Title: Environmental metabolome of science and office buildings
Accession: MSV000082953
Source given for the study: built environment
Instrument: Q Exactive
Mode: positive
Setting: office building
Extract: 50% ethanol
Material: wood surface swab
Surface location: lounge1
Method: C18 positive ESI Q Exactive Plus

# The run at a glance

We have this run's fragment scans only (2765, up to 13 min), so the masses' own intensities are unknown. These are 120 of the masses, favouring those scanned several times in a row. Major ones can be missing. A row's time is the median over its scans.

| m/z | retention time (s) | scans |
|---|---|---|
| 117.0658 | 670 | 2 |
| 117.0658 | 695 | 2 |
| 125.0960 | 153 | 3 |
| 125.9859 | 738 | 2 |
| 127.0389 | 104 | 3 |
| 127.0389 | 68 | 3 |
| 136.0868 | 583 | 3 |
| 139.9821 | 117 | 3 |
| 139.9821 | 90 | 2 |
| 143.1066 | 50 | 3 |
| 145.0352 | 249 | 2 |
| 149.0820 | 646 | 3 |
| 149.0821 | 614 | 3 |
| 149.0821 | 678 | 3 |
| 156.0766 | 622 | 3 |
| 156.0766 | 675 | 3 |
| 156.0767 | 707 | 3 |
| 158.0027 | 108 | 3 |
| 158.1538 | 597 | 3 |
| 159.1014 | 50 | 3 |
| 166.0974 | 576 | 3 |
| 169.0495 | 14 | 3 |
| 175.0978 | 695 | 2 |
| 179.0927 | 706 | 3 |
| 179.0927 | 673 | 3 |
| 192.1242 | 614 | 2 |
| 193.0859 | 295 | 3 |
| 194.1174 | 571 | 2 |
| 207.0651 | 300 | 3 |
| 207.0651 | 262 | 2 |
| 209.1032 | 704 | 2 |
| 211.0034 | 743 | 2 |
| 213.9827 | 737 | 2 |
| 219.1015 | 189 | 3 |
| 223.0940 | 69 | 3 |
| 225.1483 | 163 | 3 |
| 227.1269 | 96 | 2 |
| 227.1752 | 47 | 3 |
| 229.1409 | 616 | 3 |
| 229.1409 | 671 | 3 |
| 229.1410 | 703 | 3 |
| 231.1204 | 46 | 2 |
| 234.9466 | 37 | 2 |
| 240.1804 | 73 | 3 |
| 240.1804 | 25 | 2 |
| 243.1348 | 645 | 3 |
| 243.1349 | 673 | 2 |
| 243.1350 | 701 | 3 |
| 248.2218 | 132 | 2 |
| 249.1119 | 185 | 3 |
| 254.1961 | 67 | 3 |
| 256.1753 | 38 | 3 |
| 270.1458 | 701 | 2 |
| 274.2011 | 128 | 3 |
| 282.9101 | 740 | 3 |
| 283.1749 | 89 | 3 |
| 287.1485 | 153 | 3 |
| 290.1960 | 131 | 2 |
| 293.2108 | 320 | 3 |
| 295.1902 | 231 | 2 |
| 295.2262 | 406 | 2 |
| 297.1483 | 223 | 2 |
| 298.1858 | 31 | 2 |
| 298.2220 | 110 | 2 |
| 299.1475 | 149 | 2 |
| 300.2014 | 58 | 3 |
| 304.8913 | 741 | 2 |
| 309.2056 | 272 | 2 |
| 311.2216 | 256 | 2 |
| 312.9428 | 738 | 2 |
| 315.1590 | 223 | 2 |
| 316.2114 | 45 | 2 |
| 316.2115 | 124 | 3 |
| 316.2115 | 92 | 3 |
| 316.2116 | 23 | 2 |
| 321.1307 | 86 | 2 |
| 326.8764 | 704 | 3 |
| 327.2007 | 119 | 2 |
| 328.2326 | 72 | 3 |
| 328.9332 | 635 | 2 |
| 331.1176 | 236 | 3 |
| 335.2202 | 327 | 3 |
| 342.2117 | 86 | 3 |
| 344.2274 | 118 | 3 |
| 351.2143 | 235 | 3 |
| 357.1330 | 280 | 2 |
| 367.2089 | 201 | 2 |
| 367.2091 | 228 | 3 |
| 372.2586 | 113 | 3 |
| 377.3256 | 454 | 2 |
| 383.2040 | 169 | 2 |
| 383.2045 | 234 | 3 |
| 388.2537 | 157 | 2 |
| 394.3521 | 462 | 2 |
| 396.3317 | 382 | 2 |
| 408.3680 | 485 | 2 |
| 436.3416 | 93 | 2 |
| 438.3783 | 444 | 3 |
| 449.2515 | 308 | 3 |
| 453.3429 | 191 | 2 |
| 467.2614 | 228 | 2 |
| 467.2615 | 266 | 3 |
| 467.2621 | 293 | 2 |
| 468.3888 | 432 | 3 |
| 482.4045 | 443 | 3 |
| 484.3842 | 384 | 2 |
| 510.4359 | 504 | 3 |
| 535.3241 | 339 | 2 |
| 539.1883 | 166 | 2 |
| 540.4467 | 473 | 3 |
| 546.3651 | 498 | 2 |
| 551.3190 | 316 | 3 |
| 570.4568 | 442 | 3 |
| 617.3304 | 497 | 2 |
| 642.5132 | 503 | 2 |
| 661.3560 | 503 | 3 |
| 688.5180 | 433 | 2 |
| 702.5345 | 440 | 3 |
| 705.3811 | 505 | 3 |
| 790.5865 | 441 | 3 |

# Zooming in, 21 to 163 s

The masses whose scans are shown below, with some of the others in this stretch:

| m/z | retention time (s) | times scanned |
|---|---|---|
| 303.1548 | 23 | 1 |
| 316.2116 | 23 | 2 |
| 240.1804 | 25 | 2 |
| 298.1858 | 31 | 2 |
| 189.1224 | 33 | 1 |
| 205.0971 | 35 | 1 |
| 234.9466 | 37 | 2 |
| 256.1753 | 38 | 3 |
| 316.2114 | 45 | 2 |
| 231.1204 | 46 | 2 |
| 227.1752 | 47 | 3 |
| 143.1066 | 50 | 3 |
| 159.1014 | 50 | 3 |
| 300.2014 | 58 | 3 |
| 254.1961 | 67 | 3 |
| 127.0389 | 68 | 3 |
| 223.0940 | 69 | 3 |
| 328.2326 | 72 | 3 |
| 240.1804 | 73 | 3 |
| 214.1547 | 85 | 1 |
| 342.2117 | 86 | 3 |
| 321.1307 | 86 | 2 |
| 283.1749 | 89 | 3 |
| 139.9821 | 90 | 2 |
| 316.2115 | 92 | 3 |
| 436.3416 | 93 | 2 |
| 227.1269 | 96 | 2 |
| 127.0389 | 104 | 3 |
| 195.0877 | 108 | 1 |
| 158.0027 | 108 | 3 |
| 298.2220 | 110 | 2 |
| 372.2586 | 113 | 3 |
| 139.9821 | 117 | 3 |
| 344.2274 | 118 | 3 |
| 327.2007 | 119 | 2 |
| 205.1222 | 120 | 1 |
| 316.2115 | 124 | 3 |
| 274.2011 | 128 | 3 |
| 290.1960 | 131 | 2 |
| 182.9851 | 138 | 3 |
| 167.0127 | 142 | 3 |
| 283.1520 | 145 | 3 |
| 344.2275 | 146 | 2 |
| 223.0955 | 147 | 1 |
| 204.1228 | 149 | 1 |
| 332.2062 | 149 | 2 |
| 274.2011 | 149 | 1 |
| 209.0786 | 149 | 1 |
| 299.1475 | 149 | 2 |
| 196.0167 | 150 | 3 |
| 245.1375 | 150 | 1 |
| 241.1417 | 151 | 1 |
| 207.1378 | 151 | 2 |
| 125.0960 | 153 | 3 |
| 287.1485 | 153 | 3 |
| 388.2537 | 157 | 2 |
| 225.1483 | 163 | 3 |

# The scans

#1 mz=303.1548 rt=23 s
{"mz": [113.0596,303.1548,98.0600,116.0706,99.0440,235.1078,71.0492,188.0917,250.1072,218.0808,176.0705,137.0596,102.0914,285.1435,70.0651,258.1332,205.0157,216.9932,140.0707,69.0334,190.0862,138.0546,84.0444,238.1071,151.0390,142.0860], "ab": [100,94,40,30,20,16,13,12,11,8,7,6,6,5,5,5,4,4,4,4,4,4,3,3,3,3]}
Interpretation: Ion formula C13H23N2O6+; adduct and structure open.
Assigned peaks:
  69.0334 C4H5O+
  70.0651 C4H8N+
  71.0492 C4H7O+
  98.0600 C5H8NO+
  99.0440 C5H7O2+
  102.0914 C5H12NO+
  113.0596 C6H9O2+ loss of C7H14N2O4
  116.0706 C5H10NO2+ loss of C8H13NO4
  137.0596 C8H9O2+ loss of C5H14N2O4
  140.0707 C7H10NO2+ loss of C6H13NO4
  176.0705 C10H10NO2+
  188.0917 C8H14NO4+ loss of C5H9NO2
  218.0808 C12H12NO3+
  235.1078 C12H15N2O3+
  250.1072 C13H16NO4+ loss of 2 H2O + NH3
  258.1332 C12H20NO5+ loss of CH3NO
  285.1435 C13H21N2O5+ loss of H2O
  303.1548 C13H23N2O6+ (precursor)

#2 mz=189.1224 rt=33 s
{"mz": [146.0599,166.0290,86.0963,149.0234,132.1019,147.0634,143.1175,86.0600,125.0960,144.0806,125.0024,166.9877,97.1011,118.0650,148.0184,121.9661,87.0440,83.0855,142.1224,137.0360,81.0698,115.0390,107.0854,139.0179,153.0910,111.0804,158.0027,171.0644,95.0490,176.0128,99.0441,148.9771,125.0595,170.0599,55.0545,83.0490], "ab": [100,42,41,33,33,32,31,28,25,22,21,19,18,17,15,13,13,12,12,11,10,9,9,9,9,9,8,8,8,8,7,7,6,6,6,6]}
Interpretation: Ion formula C8H17N2O3+; adduct and structure open. A better scan would help confirm this.

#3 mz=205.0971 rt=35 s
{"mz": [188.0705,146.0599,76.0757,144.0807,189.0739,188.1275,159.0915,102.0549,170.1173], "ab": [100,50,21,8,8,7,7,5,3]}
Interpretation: C11H13N2O2+; most likely C11H12N2O2 as [M+H]+. No structure assigned.
Possible structures for C11H12N2O2 [M+H]+ (probability):
  Tryptophan, NC(Cc1c[nH]c2ccccc12)C(=O)O (42%)
  2-(1H-indol-3-ylmethylamino)acetic acid, O=C(O)CNCc1c[nH]c2ccccc12 (5%)
  other (53%)
Assigned peaks:
  102.0549 C4H8NO2+ loss of C7H5N
  144.0807 C10H10N+ loss of CH3NO2
  146.0599 C9H8NO+ loss of C2H5NO
  159.0915 C10H11N2+ loss of CH2O2
  188.0705 C11H10NO2+ loss of NH3

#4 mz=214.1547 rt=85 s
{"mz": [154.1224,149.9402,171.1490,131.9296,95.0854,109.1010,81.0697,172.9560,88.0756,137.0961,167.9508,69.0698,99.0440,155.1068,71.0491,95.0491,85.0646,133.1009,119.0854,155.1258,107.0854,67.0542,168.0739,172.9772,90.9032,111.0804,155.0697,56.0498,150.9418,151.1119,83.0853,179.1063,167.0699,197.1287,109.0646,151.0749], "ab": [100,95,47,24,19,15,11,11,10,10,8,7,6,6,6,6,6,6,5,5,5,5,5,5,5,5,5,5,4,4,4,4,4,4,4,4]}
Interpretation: Best ion formula, uncertain: C10H20N3O2+. The call may need more than this one scan.
Assigned peaks:
  56.0498 C3H6N+ loss of C7H14N2O2
  67.0542 C5H7+ loss of C5H13N3O2
  69.0698 C5H9+ loss of C5H11N3O2
  71.0491 C4H7O+ loss of C6H13N3O
  81.0697 C6H9+ loss of C4H11N3O2
  83.0853 C6H11+ loss of C4H9N3O2
  85.0646 C5H9O+ loss of C5H11N3O
  88.0756 C4H10NO+ loss of C6H10N2O
  95.0491 C6H7O+ loss of C4H13N3O
  95.0854 C7H11+ loss of C3H9N3O2
  99.0440 C5H7O2+ loss of C5H13N3
  107.0854 C8H11+ loss of C2H9N3O2
  109.1010 C8H13+ loss of C2H7N3O2
  111.0804 C7H11O+ loss of C3H9N3O
  119.0854 C9H11+
  137.0961 C9H13O+ loss of CH7N3O
  154.1224 C9H16NO+ loss of CH4N2O
  155.1068 C9H15O2+ loss of CH5N3
  171.1490 C9H19N2O+ loss of HNCO

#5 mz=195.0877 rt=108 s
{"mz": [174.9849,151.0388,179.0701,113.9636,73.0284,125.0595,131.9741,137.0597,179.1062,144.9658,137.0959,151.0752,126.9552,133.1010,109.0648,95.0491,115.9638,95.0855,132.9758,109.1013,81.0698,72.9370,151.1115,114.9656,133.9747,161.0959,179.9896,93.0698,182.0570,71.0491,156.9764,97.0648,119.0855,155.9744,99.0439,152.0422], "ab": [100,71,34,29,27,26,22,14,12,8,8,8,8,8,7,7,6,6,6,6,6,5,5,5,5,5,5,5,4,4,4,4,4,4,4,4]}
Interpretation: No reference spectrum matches. No confident formula. Low-mass fragments fit 137.0959 C9H13O+, 137.0597 C8H9O2+, 125.0595 C7H9O2+, 73.0284 C3H5O2+.

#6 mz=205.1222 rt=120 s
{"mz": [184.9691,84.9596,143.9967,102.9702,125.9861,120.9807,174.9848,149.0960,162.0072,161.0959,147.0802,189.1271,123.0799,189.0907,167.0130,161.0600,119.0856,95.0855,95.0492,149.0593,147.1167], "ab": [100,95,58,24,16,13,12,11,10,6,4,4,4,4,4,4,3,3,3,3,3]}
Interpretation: Likely calcium adduct ion: CaC7H21N2O2+.

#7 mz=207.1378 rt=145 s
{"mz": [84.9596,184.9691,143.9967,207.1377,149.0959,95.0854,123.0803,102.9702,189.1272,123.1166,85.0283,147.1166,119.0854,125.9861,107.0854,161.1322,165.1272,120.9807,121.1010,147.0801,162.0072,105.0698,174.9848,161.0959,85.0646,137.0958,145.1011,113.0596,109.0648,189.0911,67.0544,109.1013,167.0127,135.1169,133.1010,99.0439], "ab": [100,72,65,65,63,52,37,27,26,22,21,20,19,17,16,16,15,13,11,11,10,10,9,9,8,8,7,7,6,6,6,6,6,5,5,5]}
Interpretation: Ion formula C13H19O2+; adduct and structure open.
Assigned peaks:
  67.0544 C5H7+ loss of C8H12O2
  85.0283 C4H5O2+ loss of C9H14
  85.0646 C5H9O+ loss of C8H10O
  95.0854 C7H11+ loss of C6H8O2
  99.0439 C5H7O2+ loss of C8H12
  105.0698 C8H9+ loss of C5H10O2
  107.0854 C8H11+ loss of C5H8O2
  109.0648 C7H9O+ loss of C6H10O
  109.1013 C8H13+ loss of C5H6O2
  113.0596 C6H9O2+ loss of C7H10
  119.0854 C9H11+ loss of C4H8O2
  121.1010 C9H13+ loss of C4H6O2
  123.0803 C8H11O+ loss of C5H8O
  123.1166 C9H15+ loss of C4H4O2
  133.1010 C10H13+ loss of C3H6O2
  135.1169 C10H15+ loss of C3H4O2
  137.0958 C9H13O+ loss of C4H6O
  145.1011 C11H13+ loss of C2H6O2
  147.0801 C10H11O+ loss of C3H8O
  147.1166 C11H15+ loss of C2H4O2
  149.0959 C10H13O+ loss of C3H6O
  161.0959 C11H13O+ loss of C2H6O
  161.1322 C12H17+ loss of CH2O2
  165.1272 C11H17O+ loss of C2H2O
  189.1272 C13H17O+ loss of H2O
  207.1377 C13H19O2+ (precursor)

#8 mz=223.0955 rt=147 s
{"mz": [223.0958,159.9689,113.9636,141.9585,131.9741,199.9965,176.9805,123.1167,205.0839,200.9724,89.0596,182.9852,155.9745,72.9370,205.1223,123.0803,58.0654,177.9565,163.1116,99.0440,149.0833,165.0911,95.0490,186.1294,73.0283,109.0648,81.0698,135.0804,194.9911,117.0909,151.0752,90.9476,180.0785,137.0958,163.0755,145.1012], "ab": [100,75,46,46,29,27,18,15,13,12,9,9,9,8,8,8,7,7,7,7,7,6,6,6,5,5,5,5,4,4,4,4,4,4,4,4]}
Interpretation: Best ion formula, uncertain: C12H15O4+. The call may need more than this one scan. Much of the strong signal is not assigned to this ion.

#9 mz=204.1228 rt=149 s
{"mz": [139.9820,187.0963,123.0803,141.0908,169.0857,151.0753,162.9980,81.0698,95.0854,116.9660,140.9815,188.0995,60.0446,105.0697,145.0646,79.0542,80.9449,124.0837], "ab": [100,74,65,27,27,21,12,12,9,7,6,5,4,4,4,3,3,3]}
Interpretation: C9H18NO4+; most likely C9H14O4 as [M+NH4]+. No structure assigned.
Assigned peaks:
  81.0698 C6H9+ loss of C3H9NO4
  95.0854 C7H11+ loss of C2H7NO4
  123.0803 C8H11O+
  141.0908 C8H13O2+ loss of CH5NO2
  151.0753 C9H11O2+ loss of 2 H2O + NH3
  169.0857 C9H13O3+ loss of H2O + NH3
  187.0963 C9H15O4+ loss of NH3

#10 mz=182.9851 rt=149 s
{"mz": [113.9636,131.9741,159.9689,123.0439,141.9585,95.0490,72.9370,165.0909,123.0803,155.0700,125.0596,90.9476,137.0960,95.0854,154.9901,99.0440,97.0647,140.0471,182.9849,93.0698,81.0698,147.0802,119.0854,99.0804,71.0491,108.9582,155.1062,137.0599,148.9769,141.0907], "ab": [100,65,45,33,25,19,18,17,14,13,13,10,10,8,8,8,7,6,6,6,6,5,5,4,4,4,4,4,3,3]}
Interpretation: Likely iron adduct ion: FeC5H7N2O2+.

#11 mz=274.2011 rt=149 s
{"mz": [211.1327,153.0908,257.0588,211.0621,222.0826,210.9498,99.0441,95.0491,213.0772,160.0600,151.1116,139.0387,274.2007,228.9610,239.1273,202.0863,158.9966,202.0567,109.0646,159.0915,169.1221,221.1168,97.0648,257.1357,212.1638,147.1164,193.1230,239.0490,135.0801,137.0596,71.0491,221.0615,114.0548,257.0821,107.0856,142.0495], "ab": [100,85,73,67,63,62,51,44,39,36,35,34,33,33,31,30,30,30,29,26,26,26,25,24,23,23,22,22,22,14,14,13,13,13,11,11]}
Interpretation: Best ion formula, uncertain: C14H28NO4+. Much of the strong signal is not assigned to this ion.

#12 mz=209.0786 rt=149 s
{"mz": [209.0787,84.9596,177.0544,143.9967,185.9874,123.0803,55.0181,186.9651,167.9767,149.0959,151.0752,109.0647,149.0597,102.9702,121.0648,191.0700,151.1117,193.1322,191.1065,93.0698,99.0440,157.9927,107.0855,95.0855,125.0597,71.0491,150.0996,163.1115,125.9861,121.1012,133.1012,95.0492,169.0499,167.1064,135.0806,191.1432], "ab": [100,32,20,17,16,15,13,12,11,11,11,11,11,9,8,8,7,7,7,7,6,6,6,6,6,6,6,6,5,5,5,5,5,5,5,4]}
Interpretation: Ion formula C9H14NaO4+; adduct and structure open. Another ion of the same compound would help confirm this.

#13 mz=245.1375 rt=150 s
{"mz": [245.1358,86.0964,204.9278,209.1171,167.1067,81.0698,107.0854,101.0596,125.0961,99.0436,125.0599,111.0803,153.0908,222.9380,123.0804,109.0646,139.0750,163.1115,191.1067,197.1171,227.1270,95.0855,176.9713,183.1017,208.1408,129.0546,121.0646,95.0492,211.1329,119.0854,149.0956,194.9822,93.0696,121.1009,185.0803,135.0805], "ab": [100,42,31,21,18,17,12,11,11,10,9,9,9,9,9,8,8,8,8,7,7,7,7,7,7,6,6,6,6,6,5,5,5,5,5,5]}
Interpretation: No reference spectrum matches. No confident formula. Precursor loses H2O to 227.1270, 2 H2O to 209.1171, 3 H2O to 191.1067. Low-mass fragments fit 167.1067 C10H15O2+, 129.0546 C6H9O3+, 125.0961 C8H13O+, 125.0599 C7H9O2+, 123.0804 C8H11O+, 121.1009 C9H13+, 119.0854 C9H11+, 111.0803 C7H11O+, 109.0646 C7H9O+, 107.0854 C8H11+, 101.0596 C5H9O2+, 99.0436 C5H7O2+, 95.0855 C7H11+, 95.0492 C6H7O+, 93.0696 C7H9+, 86.0964 C5H12N+, 81.0698 C6H9+.

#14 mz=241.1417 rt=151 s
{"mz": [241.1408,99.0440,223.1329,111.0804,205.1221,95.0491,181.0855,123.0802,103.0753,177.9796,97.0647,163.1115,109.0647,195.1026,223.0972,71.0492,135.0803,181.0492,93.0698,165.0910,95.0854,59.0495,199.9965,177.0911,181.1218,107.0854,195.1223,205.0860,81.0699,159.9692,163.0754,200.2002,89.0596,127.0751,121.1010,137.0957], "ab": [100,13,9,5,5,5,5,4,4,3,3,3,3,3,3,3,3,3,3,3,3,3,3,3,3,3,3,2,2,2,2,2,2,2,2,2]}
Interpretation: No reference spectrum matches. No confident formula. Low-mass fragments fit 165.0910 C10H13O2+, 163.1115 C11H15O+, 137.0957 C9H13O+, 135.0803 C9H11O+, 127.0751 C7H11O2+, 123.0802 C8H11O+, 121.1010 C9H13+, 111.0804 C7H11O+, 109.0647 C7H9O+, 107.0854 C8H11+, 103.0753 C5H11O2+, 99.0440 C5H7O2+, 97.0647 C6H9O+, 95.0854 C7H11+, 95.0491 C6H7O+, 93.0698 C7H9+, 89.0596 C4H9O2+, 81.0699 C6H9+, 71.0492 C4H7O+, 59.0495 C3H7O+.

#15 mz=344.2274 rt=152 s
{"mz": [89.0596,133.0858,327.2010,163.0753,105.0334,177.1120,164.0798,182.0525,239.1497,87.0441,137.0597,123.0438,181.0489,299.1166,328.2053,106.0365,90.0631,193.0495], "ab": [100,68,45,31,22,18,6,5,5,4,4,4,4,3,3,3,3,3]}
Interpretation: [M+NH4]+ of C14H30O8, probably heptaethylene glycol, OCCOCCOCCOCCOCCOCCOCCO. Likely class: Organooxygen compounds.
Possible structures for C14H30O8 [M+NH4]+ (probability):
  heptaethylene glycol, OCCOCCOCCOCCOCCOCCOCCO (86%)
  other (14%)
Assigned peaks:
  89.0596 C4H9O2+ (*CCOCCO)
  105.0334 C7H5O+
  133.0858 C6H13O3+ (*CCOCCOCCO)
  163.0753 C10H11O2+
  177.1120 C8H17O4+ (*CCOCCOCCOCCO)
  239.1497 C10H23O6+ (*OCCOCCOCCOCCOCCO)
  327.2010 C14H31O8+ loss of NH3

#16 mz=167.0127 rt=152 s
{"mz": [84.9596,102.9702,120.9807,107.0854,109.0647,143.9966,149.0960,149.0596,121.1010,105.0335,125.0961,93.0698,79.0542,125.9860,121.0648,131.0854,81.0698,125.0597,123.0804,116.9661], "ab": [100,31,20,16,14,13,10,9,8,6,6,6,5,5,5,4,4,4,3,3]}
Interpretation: Reads as inorganic or metal-containing ion.

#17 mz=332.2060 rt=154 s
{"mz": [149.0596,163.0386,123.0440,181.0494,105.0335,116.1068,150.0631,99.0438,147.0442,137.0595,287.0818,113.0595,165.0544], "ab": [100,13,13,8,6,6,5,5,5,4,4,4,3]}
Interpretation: Best ion formula, uncertain: C16H30NO6+. A better scan would help confirm this.
Assigned peaks:
  99.0438 C5H7O2+
  105.0335 C7H5O+
  116.1068 C6H14NO+
  123.0440 C7H7O2+
  137.0595 C8H9O2+
  147.0442 C9H7O2+
  149.0596 C9H9O2+
  163.0386 C9H7O3+
  181.0494 C9H9O4+

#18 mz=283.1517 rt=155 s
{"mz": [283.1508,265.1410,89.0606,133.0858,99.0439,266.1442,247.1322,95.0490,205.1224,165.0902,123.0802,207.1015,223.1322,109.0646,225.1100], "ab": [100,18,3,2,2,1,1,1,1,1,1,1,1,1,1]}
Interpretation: C13H24NaO5+; most likely C13H24O5 as [M+Na]+. No structure assigned.
Assigned peaks:
  89.0606 C4H9O2+ loss of C9H15NaO3
  95.0490 C6H7O+
  99.0439 C5H7O2+ loss of C8H17NaO3
  133.0858 C6H13O3+ loss of C7H11NaO2
  205.1224 C13H17O2+
  265.1410 C13H22NaO4+ loss of H2O
  283.1508 C13H24NaO5+ (precursor)

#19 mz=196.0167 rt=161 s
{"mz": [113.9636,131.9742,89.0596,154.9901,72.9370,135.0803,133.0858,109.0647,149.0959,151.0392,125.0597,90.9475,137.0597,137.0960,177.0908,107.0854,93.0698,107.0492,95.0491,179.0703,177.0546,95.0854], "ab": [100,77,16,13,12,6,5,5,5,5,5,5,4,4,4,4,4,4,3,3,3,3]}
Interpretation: Likely iron adduct ion: FeC6H10N3O+.

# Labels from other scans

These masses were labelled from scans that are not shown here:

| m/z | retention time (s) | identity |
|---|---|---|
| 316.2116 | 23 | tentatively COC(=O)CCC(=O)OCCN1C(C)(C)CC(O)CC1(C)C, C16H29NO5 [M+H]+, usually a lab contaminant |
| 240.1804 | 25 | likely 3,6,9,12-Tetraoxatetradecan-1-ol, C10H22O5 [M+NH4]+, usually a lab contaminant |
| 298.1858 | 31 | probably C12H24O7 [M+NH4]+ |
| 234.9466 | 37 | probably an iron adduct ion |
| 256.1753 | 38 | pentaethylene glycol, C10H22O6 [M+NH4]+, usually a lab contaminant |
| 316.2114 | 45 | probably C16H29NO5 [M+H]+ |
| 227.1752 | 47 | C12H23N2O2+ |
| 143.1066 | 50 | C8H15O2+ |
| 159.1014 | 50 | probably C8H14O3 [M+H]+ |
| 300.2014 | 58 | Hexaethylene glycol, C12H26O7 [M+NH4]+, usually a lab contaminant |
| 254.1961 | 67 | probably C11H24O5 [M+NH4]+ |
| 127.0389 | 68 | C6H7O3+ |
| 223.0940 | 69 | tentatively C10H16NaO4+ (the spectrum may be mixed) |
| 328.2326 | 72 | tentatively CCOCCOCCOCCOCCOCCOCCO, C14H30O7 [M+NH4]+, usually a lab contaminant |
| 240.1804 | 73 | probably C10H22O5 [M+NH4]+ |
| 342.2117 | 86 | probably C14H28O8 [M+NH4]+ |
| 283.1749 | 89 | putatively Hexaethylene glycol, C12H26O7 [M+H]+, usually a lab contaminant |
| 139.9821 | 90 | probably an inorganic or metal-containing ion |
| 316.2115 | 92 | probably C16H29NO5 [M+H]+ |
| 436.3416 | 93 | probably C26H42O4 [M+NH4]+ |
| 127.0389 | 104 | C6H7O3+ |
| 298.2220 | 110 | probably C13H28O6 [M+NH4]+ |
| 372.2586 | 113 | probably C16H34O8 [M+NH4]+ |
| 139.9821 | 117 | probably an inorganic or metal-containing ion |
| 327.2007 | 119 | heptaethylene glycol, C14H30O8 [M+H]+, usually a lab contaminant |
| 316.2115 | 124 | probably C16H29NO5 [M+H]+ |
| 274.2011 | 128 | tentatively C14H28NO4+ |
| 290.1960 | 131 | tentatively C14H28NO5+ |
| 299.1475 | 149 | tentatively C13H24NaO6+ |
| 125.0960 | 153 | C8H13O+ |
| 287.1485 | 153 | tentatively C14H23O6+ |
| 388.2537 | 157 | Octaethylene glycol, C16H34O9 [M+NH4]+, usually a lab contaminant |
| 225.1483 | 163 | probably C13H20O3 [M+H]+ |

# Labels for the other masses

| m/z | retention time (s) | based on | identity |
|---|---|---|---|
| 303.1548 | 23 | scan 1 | C13H23N2O6+ |
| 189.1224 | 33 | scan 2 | probably C8H17N2O3+ |
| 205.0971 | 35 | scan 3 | probably C11H12N2O2 [M+H]+ |
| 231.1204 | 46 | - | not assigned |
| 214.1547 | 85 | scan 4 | tentatively C10H20N3O2+ |
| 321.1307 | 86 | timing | probably [M+K]+ of the molecule that gives 283.1749 (putatively Hexaethylene glycol), usually a lab contaminant |
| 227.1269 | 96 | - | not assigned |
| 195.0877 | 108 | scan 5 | not assigned |
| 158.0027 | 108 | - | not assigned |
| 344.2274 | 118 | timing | probably [M+NH4]+ of the molecule that gives 327.2007 (heptaethylene glycol), usually a lab contaminant |
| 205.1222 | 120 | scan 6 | probably a calcium adduct ion |
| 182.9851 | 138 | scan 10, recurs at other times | probably an iron adduct ion (perhaps background, or a peak's tail) |
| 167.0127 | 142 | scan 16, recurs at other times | probably an inorganic or metal-containing ion (perhaps background, or a peak's tail) |
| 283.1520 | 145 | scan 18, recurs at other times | probably C13H24O5 [M+Na]+ (perhaps background, or a peak's tail) |
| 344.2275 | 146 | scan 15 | likely heptaethylene glycol, C14H30O8 [M+NH4]+, usually a lab contaminant |
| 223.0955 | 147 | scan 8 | tentatively C12H15O4+ (the spectrum may be mixed) |
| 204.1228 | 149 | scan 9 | probably C9H14O4 [M+NH4]+ |
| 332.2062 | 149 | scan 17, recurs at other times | tentatively C16H30NO6+ (perhaps background, or a peak's tail) |
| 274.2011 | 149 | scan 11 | tentatively C14H28NO4+ (the spectrum may be mixed) |
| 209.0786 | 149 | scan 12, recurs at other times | probably C9H14NaO4+ (perhaps background, or a peak's tail) |
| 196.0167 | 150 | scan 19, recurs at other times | probably an iron adduct ion (perhaps background, or a peak's tail) |
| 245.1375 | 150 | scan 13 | not assigned |
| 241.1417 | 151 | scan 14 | not assigned |
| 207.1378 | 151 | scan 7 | C13H19O2+ |

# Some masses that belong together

- At 89 s, 2 masses probably come from one molecule, putatively Hexaethylene glycol (C12H26O7), usually a lab contaminant: 283.1749 [M+H]+ and 321.1307 [M+K]+.
- At 119 s, 2 masses probably come from one molecule, heptaethylene glycol (C14H30O8), usually a lab contaminant: 327.2007 [M+H]+ and 344.2274 [M+NH4]+.